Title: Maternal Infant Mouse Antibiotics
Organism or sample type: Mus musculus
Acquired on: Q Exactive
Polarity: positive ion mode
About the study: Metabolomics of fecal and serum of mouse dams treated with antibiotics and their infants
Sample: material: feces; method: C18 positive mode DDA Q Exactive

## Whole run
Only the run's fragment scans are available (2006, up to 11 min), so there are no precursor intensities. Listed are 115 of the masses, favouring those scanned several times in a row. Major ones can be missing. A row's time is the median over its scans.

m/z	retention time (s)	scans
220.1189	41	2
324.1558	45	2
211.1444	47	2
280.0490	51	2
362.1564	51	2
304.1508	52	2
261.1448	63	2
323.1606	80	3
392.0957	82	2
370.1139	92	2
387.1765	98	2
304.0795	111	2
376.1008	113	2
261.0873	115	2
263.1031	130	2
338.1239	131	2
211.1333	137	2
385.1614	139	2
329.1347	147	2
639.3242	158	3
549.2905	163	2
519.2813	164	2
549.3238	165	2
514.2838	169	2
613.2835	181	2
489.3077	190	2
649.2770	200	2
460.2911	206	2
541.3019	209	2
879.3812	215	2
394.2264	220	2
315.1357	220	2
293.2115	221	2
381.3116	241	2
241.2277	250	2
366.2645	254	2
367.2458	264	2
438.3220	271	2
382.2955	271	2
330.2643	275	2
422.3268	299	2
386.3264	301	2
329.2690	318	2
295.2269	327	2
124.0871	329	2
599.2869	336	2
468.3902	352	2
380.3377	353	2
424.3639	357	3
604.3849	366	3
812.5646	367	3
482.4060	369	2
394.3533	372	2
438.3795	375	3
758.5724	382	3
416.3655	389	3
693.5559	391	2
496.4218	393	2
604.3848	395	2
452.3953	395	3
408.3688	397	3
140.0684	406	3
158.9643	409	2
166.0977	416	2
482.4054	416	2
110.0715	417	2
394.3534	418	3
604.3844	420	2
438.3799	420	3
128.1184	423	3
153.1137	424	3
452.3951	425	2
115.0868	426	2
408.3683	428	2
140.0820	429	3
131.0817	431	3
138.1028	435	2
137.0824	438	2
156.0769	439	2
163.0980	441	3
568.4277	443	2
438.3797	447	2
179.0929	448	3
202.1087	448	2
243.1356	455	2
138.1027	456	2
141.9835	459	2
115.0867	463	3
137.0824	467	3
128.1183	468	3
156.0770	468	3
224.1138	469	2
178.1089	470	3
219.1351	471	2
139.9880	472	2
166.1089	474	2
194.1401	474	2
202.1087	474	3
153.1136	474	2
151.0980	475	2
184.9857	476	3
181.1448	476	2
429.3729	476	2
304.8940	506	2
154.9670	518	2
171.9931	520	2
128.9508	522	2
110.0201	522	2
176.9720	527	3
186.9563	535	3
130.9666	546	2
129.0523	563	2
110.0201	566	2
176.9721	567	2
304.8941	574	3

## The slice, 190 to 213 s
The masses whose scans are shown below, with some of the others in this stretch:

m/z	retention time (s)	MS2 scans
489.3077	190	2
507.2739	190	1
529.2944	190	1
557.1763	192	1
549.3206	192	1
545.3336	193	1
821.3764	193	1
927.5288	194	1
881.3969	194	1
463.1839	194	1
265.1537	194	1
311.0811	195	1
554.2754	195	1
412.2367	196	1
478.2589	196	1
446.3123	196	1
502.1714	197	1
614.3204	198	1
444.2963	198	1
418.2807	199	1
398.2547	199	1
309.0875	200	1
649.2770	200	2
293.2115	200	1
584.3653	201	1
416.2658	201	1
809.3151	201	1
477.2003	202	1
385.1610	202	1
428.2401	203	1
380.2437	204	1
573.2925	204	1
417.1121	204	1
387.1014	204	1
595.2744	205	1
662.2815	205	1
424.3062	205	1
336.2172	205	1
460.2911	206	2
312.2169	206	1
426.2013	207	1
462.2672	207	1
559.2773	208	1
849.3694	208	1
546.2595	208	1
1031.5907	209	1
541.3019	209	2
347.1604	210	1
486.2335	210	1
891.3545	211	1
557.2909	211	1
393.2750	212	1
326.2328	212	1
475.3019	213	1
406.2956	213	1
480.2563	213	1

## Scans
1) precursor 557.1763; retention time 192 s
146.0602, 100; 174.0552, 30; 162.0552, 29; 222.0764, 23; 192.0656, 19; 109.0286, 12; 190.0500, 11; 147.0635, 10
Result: Small ions: 109.0286 C6H5O2+. Formula: undetermined. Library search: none.

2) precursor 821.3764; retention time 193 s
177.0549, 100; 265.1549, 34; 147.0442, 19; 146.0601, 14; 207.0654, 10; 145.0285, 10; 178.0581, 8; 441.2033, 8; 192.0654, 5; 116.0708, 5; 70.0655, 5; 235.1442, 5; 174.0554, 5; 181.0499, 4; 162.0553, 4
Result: Ion C46H53N4O10+, likely [2M+H]+ of C23H26N2O5; structure open. Another ion of the same compound would help confirm this.

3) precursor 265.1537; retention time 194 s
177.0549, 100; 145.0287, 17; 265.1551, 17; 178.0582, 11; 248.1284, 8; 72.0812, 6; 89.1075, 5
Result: Small ions: 89.1075 C4H13N2+, 72.0812 C4H10N+. Formula: undetermined. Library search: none.

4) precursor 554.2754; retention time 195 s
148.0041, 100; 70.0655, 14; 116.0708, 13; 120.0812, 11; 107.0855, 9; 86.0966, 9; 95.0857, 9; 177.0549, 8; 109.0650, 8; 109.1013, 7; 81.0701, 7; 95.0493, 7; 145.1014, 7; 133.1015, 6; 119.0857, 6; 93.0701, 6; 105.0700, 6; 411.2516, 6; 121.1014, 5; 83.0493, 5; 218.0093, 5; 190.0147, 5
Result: Ion C26H45NNaO8S+, likely [M+Na]+ of C26H45NO8S; structure open. This scan alone may not settle the call.

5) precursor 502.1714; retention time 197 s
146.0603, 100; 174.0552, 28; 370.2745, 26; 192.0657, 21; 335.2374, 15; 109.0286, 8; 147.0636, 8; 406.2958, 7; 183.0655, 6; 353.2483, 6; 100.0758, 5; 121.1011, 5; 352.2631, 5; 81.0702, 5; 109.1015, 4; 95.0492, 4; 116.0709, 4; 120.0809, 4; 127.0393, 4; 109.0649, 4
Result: Small ions: 121.1011 C9H13+, 109.0286 C6H5O2+, 100.0758 C5H10NO+. Candidate ion formulas, none certain: C25H28NO10+ 0.36. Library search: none.

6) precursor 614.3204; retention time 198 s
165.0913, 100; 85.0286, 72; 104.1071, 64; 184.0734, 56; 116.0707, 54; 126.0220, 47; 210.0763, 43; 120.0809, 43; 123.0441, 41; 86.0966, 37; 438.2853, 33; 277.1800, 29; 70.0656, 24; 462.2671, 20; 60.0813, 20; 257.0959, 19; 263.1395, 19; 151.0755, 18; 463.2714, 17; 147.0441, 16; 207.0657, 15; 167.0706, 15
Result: Small ions: 165.0913 C10H13O2+, 120.0809 C8H10N+, 116.0707 C5H10NO2+, 104.1071 C5H14NO+, 85.0286 C4H5O2+. Formula: undetermined. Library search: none.

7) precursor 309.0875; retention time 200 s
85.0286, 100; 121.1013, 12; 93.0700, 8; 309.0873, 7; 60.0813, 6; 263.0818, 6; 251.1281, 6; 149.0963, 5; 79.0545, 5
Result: [M+H]+ of C17H12N2O4; best candidate, uncertain: Flazin, O=C(O)c1cc2c([nH]c3ccccc32)c(-c2ccc(CO)o2)n1. This scan alone may not settle the call.
Chance of each structure: Flazin, O=C(O)c1cc2c([nH]c3ccccc32)c(-c2ccc(CO)o2)n1 as [M+H]+ 0.57; O=C(O)C(Cc1ccc(O)cc1)n1c(=O)[nH]c2ccccc2c1=O as [M+H-H2O]+ 0.03; something else 0.40

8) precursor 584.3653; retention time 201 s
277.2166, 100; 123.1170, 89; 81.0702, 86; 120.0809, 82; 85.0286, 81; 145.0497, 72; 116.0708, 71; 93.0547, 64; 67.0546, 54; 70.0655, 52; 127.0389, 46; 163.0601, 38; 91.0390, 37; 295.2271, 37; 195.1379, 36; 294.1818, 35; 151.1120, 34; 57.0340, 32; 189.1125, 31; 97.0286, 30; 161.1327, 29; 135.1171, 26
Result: Ion formula probably C27H54NO12+.

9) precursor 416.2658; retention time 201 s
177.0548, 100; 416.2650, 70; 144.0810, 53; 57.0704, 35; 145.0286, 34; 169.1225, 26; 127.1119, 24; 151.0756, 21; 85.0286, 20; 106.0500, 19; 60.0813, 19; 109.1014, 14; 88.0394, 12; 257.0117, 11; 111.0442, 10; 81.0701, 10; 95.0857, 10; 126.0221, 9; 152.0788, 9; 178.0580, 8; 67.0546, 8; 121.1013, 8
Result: Ion formula probably C21H38NO7+. This scan alone may not settle the call.

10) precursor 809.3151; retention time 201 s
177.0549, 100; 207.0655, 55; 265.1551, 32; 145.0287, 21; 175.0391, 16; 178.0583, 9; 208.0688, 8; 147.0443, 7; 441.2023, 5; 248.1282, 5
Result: Ion formula probably C41H49N2O15+. This scan alone may not settle the call.

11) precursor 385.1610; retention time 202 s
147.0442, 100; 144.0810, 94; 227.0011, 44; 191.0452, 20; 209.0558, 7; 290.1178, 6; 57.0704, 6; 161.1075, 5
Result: Small ions: 161.1075 C10H13N2+, 144.0810 C10H10N+, 57.0704 C4H9+. Formula: undetermined. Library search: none.

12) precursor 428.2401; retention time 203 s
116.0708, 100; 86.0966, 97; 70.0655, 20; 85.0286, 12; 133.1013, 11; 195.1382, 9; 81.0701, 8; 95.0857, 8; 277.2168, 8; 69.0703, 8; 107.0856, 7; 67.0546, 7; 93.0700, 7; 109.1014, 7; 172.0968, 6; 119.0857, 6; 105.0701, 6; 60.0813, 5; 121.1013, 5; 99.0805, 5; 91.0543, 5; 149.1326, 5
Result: Small ions: 133.1013 C10H13+, 116.0708 C5H10NO2+, 86.0966 C5H12N+, 85.0286 C4H5O2+, 70.0655 C4H8N+. Candidate ion formulas, none certain: C20H34N3O7+ 0.23. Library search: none.

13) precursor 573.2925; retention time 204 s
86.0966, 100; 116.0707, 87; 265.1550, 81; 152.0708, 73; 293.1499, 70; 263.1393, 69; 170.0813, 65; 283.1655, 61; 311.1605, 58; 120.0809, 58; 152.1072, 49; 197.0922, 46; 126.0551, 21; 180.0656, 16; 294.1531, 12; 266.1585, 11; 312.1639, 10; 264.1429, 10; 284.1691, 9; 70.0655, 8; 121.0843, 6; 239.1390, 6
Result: Ion formula probably C29H41N4O8+. Another ion of the same compound would help confirm this.

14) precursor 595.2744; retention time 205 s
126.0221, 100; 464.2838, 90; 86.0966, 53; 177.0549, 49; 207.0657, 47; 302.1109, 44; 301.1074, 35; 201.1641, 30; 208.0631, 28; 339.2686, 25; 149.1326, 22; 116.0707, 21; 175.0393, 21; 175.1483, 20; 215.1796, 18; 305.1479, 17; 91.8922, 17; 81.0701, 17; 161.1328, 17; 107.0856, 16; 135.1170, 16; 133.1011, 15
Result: Ion formula probably C29H40N4NaO8+. This scan alone may not settle the call.

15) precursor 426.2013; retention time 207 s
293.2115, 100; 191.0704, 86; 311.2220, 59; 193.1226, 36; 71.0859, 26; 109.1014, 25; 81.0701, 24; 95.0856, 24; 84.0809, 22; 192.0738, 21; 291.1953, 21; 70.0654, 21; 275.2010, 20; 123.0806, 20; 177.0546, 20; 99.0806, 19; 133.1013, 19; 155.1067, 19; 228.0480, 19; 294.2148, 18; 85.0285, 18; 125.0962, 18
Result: Small ions: 109.1014 C8H13+, 95.0856 C7H11+, 84.0809 C5H10N+, 81.0701 C6H9+, 71.0859 C5H11+. Formula: undetermined. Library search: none.

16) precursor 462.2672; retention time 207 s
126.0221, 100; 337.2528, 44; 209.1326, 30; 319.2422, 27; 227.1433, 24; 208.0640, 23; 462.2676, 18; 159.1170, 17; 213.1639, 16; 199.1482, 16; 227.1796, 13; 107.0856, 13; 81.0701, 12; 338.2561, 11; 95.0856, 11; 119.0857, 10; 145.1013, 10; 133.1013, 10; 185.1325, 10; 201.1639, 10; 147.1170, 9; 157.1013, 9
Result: Ion formula probably C26H40NO4S+.

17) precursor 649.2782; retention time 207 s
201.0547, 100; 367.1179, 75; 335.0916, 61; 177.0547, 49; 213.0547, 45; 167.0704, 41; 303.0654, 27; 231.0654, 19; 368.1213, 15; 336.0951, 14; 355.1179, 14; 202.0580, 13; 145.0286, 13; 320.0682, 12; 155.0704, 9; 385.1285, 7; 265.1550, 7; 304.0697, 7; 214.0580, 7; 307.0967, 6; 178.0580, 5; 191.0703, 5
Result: Ion C35H41N2O10+, likely [M+H]+ of C35H40N2O10; structure open.
Chance of each structure for C35H40N2O10 [M+H]+: COc1cc(C=CC(=O)NCCCCNC(=O)C=Cc2cc(OC)c3c(c2)C(CO)C(c2cc(OC)c(O)c(OC)c2)O3)ccc1O (in silico) 0.10; something else 0.90

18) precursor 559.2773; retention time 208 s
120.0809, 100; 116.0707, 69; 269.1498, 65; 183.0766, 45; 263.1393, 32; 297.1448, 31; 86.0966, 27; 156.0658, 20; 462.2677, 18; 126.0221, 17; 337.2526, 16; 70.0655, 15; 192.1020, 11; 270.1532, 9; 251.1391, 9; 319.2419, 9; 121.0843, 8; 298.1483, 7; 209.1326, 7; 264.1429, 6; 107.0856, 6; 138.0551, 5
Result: Small ions: 156.0658 C7H10NO3+, 120.0809 C8H10N+, 116.0707 C5H10NO2+, 86.0966 C5H12N+, 70.0655 C4H8N+. Formula: undetermined. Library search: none.

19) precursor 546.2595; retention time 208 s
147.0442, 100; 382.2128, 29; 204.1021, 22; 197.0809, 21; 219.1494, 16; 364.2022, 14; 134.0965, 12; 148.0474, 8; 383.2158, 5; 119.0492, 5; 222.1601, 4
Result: Ion C31H36N3O6+, likely [M+H]+ of C31H35N3O6; structure open.

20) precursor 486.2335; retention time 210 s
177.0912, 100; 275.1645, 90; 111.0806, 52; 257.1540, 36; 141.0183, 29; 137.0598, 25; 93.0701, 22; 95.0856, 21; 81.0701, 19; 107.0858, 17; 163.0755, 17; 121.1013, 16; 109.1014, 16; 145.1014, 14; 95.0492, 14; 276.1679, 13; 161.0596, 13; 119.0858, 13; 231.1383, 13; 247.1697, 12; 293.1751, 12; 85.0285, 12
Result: Ion formula probably C23H36NO10+.

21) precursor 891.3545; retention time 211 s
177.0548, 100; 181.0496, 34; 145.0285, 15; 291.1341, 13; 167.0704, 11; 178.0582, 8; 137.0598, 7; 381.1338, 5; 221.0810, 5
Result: Small ions: 167.0704 C9H11O3+, 137.0598 C8H9O2+. Formula: undetermined. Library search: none.

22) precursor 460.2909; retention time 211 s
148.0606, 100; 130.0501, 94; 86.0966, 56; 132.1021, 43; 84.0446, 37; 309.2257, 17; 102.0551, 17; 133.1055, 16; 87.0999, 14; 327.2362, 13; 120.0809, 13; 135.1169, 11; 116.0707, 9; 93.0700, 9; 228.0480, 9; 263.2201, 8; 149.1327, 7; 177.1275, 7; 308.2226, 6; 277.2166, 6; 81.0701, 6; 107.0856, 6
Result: Ion formula probably C23H42NO8+.

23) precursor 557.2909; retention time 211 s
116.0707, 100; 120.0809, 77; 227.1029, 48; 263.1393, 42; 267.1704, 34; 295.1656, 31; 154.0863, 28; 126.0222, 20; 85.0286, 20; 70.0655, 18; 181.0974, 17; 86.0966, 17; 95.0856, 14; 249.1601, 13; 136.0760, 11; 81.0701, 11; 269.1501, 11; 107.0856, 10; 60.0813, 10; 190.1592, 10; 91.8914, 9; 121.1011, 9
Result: Small ions: 154.0863 C8H12NO2+, 120.0809 C8H10N+, 116.0707 C5H10NO2+, 85.0286 C4H5O2+, 70.0655 C4H8N+. Formula: undetermined. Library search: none.

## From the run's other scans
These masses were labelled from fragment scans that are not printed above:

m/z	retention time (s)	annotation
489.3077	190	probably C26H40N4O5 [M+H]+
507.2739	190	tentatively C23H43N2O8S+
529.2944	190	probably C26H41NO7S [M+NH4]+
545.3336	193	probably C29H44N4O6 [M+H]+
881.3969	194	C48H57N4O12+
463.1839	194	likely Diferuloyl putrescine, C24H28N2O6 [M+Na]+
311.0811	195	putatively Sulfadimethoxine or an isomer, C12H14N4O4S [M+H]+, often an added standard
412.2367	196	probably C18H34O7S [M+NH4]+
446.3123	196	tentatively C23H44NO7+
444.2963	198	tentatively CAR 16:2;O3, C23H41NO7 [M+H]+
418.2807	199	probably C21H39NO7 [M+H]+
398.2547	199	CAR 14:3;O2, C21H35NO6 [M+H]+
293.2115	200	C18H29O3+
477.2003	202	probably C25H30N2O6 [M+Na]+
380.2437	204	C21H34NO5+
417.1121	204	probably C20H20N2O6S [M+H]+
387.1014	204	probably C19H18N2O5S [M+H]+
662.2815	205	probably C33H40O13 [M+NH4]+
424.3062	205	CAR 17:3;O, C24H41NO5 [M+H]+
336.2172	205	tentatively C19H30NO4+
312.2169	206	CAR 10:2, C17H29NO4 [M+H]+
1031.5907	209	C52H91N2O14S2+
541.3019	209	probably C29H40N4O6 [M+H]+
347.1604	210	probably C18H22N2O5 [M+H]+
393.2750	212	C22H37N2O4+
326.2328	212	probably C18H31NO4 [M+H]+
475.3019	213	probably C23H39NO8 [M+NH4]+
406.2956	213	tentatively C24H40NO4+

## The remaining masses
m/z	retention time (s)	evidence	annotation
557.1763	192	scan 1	unassigned
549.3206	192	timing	probably [M+NH4]+ of the molecule that gives 554.2754 (C26H45NO8S)
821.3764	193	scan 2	probably C23H26N2O5 [2M+H]+
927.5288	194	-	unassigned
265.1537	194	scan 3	unassigned
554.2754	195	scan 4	probably C26H45NO8S [M+Na]+
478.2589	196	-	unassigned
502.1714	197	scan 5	unassigned
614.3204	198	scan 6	unassigned
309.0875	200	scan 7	tentatively Flazin, C17H12N2O4 [M+H]+
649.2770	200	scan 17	probably C35H40N2O10 [M+H]+
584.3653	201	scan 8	tentatively C27H54NO12+
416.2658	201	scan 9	tentatively C21H38NO7+
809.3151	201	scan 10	tentatively C41H49N2O15+
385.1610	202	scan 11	unassigned
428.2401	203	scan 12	unassigned
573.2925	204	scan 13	tentatively C29H41N4O8+
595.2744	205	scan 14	tentatively C29H40N4NaO8+
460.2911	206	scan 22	tentatively C23H42NO8+
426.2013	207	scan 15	unassigned
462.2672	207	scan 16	tentatively C26H40NO4S+
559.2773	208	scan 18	unassigned
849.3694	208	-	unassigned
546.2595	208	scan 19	probably C31H35N3O6 [M+H]+
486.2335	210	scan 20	tentatively C23H36NO10+
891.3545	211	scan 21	unassigned
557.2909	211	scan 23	unassigned
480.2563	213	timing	probably [M+Na]+ of the molecule that gives 475.3019 (C23H39NO8)

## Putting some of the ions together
- At 195 s, 2 masses probably come from one molecule, C26H45NO8S: 554.2754 [M+Na]+ and 549.3206 [M+NH4]+.
- At 213 s, 2 masses probably come from one molecule, C23H39NO8: 475.3019 [M+NH4]+ and 480.2563 [M+Na]+.